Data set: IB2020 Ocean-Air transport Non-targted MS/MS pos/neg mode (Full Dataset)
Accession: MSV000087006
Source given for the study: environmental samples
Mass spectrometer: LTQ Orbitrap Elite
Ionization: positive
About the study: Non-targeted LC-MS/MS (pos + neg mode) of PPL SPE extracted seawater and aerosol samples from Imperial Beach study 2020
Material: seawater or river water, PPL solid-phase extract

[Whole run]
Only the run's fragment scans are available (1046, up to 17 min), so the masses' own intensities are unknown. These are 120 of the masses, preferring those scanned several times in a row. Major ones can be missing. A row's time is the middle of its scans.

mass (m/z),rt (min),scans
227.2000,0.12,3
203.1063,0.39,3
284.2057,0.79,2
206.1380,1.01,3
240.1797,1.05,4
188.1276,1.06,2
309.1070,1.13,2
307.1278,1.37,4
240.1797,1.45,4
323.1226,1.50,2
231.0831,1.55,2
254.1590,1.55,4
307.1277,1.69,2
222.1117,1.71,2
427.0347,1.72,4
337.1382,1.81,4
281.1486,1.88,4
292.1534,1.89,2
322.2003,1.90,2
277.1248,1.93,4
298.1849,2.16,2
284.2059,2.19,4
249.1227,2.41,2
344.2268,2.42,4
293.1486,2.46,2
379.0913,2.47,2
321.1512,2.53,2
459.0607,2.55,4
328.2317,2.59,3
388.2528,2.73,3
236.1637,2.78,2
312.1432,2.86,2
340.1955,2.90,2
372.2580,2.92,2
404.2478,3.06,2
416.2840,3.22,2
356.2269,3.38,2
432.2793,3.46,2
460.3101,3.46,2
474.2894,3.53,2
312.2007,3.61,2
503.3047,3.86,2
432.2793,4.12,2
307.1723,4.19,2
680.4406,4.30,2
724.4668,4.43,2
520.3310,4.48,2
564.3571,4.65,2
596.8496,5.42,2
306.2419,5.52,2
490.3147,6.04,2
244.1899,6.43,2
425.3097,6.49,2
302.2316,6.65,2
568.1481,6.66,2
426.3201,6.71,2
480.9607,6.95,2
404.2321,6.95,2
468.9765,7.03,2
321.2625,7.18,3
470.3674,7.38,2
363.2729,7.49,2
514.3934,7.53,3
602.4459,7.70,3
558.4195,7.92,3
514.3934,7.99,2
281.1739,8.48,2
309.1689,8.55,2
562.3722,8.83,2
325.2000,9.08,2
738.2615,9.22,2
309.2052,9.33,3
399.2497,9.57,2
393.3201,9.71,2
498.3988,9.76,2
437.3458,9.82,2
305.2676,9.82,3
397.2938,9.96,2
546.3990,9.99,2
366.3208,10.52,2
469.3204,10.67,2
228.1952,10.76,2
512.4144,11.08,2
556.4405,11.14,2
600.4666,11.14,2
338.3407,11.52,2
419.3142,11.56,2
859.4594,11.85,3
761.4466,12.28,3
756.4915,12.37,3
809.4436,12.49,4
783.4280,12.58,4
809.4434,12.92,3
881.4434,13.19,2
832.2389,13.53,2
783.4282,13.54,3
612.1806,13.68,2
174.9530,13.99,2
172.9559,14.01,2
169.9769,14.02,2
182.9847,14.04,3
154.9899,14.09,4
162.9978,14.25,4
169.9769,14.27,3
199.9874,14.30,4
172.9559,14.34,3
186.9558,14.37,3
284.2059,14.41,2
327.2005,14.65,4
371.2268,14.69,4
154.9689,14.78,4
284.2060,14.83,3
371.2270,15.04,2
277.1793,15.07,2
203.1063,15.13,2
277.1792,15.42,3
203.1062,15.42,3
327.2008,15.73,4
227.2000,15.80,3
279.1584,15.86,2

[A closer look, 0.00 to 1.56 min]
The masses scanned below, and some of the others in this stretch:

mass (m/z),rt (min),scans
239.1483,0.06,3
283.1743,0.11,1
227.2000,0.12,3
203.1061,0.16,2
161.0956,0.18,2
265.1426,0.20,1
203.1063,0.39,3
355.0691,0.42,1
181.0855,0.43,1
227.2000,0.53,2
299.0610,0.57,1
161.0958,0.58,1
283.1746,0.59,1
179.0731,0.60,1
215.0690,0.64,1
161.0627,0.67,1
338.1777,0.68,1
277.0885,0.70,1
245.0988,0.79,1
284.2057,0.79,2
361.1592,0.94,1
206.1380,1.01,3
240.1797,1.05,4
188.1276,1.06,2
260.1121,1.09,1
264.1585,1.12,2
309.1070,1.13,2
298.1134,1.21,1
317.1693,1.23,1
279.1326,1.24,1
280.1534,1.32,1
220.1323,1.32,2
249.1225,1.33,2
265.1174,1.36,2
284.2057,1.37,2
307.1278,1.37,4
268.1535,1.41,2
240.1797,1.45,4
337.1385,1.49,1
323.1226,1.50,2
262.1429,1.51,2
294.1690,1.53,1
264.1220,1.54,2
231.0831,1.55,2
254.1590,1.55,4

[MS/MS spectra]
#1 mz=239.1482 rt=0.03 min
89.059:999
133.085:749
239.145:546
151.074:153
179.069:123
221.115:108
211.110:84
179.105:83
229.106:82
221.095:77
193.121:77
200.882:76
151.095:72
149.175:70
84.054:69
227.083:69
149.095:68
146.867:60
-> Tentative formulas, best first: C10H23O6+ 0.72. Top candidate: [M+H]+ of C10H22O6. If C10H23O6+: assigned ions: 151.095 C6H15O4+, 151.074 C9H11O2+, 149.095 C10H13O+, 133.085 C6H13O3+, 89.059 C4H9O2+.

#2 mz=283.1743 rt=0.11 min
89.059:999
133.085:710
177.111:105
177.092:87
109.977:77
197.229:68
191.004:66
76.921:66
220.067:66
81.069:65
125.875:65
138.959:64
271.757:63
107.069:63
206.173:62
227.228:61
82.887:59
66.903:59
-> [M+H]+ of C12H26O7; best candidate, uncertain: Hexaethylene glycol, OCCOCCOCCOCCOCCOCCO. A better scan would help confirm this. Confidence 0.63.
Possible structures for C12H26O7 [M+H]+ (probability): Hexaethylene glycol, OCCOCCOCCOCCOCCOCCO 0.63; other 0.37
Peaks: m/z 177.111 C8H17O4+; m/z 133.085 C6H13O3+; m/z 107.069 C4H11O3+; m/z 89.059 C4H9O2+; m/z 81.069 C6H9+

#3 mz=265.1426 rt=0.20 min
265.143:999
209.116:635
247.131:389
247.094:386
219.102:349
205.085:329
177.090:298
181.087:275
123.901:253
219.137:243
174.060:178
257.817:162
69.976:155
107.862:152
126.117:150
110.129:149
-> The ion is C15H21O4+.

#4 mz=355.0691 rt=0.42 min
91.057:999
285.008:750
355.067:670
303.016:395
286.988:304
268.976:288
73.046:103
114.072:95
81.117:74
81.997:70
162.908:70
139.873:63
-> Reads as siloxane background ion. A better scan would help confirm this. Confidence 0.93.

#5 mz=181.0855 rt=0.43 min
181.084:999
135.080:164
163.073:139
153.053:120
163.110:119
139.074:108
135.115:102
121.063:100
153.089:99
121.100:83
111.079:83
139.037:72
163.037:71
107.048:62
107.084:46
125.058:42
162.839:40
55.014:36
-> Likely formula C10H12O3 ([M+H]+, ion C10H13O3+). Confidence 0.83.
Peaks: m/z 181.084 C10H13O3+ precursor; m/z 163.073 C10H11O2+ (loss of H2O); m/z 153.089 C9H13O2+ (loss of CO); m/z 153.053 C8H9O3+ (loss of C2H4); m/z 139.074 C8H11O2+ (loss of C2H2O); m/z 139.037 C7H7O3+ (loss of C3H6); m/z 135.080 C9H11O+ (loss of CH2O2); m/z 125.058 C7H9O2+ (loss of C3H4O); m/z 121.063 C8H9O+ (loss of C2H4O2); m/z 111.079 C7H11O+ (loss of C3H2O2); m/z 107.084 C8H11+ (loss of C2H2O3); m/z 107.048 C7H7O+ (loss of C3H6O2)

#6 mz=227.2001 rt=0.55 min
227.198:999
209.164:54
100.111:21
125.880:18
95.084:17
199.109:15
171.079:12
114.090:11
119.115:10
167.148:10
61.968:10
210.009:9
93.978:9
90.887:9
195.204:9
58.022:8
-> Ion formula probably C14H27O2+. This spectrum alone may not be enough to confirm it.

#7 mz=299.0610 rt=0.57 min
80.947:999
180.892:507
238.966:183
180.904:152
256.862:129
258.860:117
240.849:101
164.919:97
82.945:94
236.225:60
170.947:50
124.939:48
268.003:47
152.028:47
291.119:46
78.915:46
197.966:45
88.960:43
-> Reads as inorganic or metal-containing ion. Confidence 0.80.

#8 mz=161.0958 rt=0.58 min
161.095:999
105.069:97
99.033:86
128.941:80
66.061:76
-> The ion is C11H13O+. A better scan would help confirm this.

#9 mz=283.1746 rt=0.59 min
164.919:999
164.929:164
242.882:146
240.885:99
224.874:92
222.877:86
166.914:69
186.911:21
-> The ion is C12H27O7+. A better scan would help confirm this. Some main peaks are unassigned, so the spectrum may be mixed.

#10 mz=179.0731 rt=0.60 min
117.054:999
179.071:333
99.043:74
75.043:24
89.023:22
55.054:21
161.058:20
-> [M+H]+ of C7H14O3S; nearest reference C[S+](C)CCC(O)CC(=O)[O-], or a close isomer. Compound class: Hydroxy acids and derivatives.
Peaks: m/z 179.071 C7H15O3S+ precursor; m/z 117.054 C5H9O3+ (loss of C2H6S); m/z 99.043 C5H7O2+; m/z 89.023 C3H5O3+ (loss of C4H10S); m/z 75.043 C3H7O2+; m/z 55.054 C4H7+

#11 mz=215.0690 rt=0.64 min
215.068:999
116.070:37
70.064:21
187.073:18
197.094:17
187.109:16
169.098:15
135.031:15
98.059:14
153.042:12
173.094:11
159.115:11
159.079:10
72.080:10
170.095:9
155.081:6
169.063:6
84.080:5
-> Neutral losses: CO to 187.073, CH2O2 to 169.063. By mass alone: 98.059 C5H8NO+, 72.080 C4H10N+, 70.064 C4H8N+. Often a marker: 70.064 (proline immonium); isomers are possible.

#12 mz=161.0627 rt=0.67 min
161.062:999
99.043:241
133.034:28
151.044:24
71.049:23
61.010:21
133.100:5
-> Comes out with scan 10, and the two masses fit one molecule, C7H14O3S, as [M+H]+ there and [M+H-H2O]+ here. So this ion is probably C7H13O2S+.
Possible structures for C7H13O2S [M]+ (probability): [(E)-4-methoxy-4-oxobut-2-enyl]-dimethylsulfanium, COC(=O)C=CC[S+](C)C 0.07; C=C(C[S+](C)C)C(=O)OC (in silico) 0.04; CC(=O)C(=O)CC[S+](C)C (in silico) 0.03; other 0.86
Peaks: m/z 161.062 C7H13O2S+ precursor; m/z 99.043 C5H7O2+ (loss of C2H6S); m/z 71.049 C4H7O+ (loss of C3H6OS); m/z 61.010 C2H5S+

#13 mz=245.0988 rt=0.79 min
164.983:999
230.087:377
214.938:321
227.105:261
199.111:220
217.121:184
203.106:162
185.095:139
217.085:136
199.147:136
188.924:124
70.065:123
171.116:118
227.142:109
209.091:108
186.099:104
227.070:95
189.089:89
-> By mass alone: 171.116 C13H15+, 70.065 C4H8N+.

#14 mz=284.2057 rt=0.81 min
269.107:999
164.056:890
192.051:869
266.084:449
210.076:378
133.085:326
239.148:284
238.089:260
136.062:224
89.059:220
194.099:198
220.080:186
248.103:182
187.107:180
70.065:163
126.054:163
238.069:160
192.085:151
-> The ion is C12H30NO6+. A better scan would help confirm this.

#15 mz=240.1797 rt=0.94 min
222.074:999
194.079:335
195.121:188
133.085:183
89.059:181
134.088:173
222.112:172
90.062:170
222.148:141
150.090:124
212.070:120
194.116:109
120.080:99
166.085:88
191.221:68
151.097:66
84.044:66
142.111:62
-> The ion is C10H26NO5+. A better scan would help confirm this.

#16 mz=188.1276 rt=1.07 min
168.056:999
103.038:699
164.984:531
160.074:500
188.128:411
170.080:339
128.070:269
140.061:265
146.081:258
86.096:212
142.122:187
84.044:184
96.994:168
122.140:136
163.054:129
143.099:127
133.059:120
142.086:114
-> Ion formula probably C9H18NO3+.

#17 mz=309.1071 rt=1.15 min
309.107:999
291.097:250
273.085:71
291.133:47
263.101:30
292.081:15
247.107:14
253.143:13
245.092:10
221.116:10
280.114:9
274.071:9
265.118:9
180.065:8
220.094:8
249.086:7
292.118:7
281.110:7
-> The ion is C14H17N2O6+.

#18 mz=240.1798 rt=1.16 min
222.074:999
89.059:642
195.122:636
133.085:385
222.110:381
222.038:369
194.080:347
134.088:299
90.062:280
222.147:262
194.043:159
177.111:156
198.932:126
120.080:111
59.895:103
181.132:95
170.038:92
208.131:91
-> Ion formula probably C10H26NO5+.

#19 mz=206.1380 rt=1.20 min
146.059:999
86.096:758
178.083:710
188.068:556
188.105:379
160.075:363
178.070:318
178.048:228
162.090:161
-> Likely formula C9H19NO4 ([M+H]+, ion C9H20NO4+).

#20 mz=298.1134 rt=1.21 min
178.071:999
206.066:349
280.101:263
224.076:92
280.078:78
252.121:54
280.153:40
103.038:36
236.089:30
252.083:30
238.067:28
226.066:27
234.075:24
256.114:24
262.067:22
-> The ion is C11H16N5O5+. Confidence 1.00.
Peaks: m/z 224.076 C8H10N5O3+ (loss of C3H6O2); m/z 206.066 C8H8N5O2+ (loss of C3H8O3); m/z 178.071 C7H8N5O+

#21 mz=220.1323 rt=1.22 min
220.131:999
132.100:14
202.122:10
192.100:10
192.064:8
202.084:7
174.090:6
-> The ion is C13H18NO2+. Confidence 0.98.
Peaks: m/z 220.131 C13H18NO2+ precursor; m/z 202.122 C13H16NO+ (loss of H2O); m/z 192.100 C11H14NO2+ (loss of C2H4); m/z 174.090 C11H12NO+ (loss of C2H6O); m/z 132.100 C6H14NO2+ (loss of C7H4)

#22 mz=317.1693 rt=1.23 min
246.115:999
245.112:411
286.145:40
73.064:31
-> Ion formula probably C14H25N2O6+. A better scan would help confirm this.

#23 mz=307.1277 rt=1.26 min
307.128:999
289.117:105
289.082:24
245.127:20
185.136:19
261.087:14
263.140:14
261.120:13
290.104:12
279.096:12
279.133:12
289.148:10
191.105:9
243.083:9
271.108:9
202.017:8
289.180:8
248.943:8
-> The ion is C15H19N2O5+.

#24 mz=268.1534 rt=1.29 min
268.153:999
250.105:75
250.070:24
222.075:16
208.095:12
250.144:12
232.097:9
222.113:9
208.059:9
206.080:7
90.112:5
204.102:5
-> Ion formula probably C14H22NO4+. Another ion of the same compound would help confirm this.

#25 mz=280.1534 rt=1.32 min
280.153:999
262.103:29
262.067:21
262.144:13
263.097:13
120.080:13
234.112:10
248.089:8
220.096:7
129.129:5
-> The ion is C15H22NO4+. Another ion of the same compound would help confirm this.

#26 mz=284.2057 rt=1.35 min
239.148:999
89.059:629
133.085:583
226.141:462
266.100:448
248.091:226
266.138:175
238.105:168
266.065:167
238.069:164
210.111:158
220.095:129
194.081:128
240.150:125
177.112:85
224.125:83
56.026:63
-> Likely formula C12H26O6 ([M+NH4]+, ion C12H30NO6+).

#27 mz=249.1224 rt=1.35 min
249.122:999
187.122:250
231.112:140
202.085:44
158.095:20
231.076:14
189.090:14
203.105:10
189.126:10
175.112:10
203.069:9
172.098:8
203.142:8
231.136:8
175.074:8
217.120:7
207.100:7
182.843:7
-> Likely formula C13H16N2O3 ([M+H]+, ion C13H17N2O3+). Confidence 0.71.
Peaks: m/z 249.122 C13H17N2O3+ precursor; m/z 231.112 C13H15N2O2+ (loss of H2O); m/z 202.085 C12H12NO2+ (loss of CH5NO); m/z 189.090 C12H13O2+ (loss of CH4N2O); m/z 187.122 C12H15N2+ (loss of CH2O3); m/z 158.095 C11H12N+ (loss of C2H5NO3)

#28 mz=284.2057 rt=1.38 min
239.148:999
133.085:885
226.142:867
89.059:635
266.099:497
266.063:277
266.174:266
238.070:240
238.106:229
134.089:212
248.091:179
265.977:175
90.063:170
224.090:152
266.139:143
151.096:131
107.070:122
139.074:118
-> The ion is C12H30NO6+. A better scan would help confirm this.

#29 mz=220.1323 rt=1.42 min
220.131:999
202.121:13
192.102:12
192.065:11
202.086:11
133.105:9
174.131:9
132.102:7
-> The ion is C13H18NO2+. A better scan would help confirm this.

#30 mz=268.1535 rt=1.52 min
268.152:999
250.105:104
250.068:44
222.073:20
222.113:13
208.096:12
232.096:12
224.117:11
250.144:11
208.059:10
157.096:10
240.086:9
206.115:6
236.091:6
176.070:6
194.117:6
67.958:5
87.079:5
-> The ion is C14H22NO4+. A better scan would help confirm this.

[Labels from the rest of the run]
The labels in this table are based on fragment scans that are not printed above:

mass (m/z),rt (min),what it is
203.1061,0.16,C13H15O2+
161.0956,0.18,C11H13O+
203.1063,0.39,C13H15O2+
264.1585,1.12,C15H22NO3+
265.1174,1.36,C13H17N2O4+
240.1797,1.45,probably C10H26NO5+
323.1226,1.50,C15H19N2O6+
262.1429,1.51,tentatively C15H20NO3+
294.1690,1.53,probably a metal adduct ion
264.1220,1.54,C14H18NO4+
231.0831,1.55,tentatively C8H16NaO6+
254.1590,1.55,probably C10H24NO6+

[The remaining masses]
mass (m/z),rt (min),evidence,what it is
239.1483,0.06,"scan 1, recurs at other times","unassigned (perhaps background, or a peak's tail)"
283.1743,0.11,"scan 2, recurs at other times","tentatively Hexaethylene glycol, C12H26O7 [M+H]+, usually a lab contaminant (perhaps background, or a peak's tail)"
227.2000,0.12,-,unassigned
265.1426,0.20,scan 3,probably C15H21O4+
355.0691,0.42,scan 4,probably a siloxane background ion
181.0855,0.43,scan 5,probably C10H12O3 [M+H]+
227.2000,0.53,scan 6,tentatively C14H27O2+
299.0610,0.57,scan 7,probably an inorganic or metal-containing ion
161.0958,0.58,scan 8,probably C11H13O+
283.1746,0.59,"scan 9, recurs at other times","probably C12H27O7+ (the spectrum may be mixed) (perhaps background, or a peak's tail)"
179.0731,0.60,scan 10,"tentatively C[S+](C)CCC(O)CC(=O)[O-] or an isomer, C7H14O3S [M+H]+"
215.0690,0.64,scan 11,unassigned
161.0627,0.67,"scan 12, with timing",probably [M+H-H2O]+ of the molecule that gives 179.0731 (tentatively C[S+](C)CCC(O)CC(=O)[O-] or an isomer)
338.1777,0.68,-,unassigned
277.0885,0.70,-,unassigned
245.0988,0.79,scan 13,unassigned
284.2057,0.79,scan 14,probably C12H30NO6+
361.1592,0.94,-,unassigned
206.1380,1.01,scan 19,probably C9H19NO4 [M+H]+
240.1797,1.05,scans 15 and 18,probably C10H26NO5+
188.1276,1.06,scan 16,tentatively C9H18NO3+
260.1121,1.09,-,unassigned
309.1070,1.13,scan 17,probably C14H17N2O6+
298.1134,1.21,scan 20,C11H16N5O5+
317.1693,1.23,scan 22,tentatively C14H25N2O6+
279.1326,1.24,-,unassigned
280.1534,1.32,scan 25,probably C15H22NO4+
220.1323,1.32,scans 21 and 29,C13H18NO2+
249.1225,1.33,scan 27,probably C13H16N2O3 [M+H]+
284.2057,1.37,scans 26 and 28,probably C12H26O6 [M+NH4]+
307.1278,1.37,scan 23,probably C15H19N2O5+
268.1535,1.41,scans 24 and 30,tentatively C14H22NO4+
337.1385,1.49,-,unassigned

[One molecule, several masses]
- At 0.60 min, 2 masses probably come from one molecule, tentatively C[S+](C)CCC(O)CC(=O)[O-] or an isomer (C7H14O3S): 179.0731 [M+H]+ and 161.0627 [M+H-H2O]+.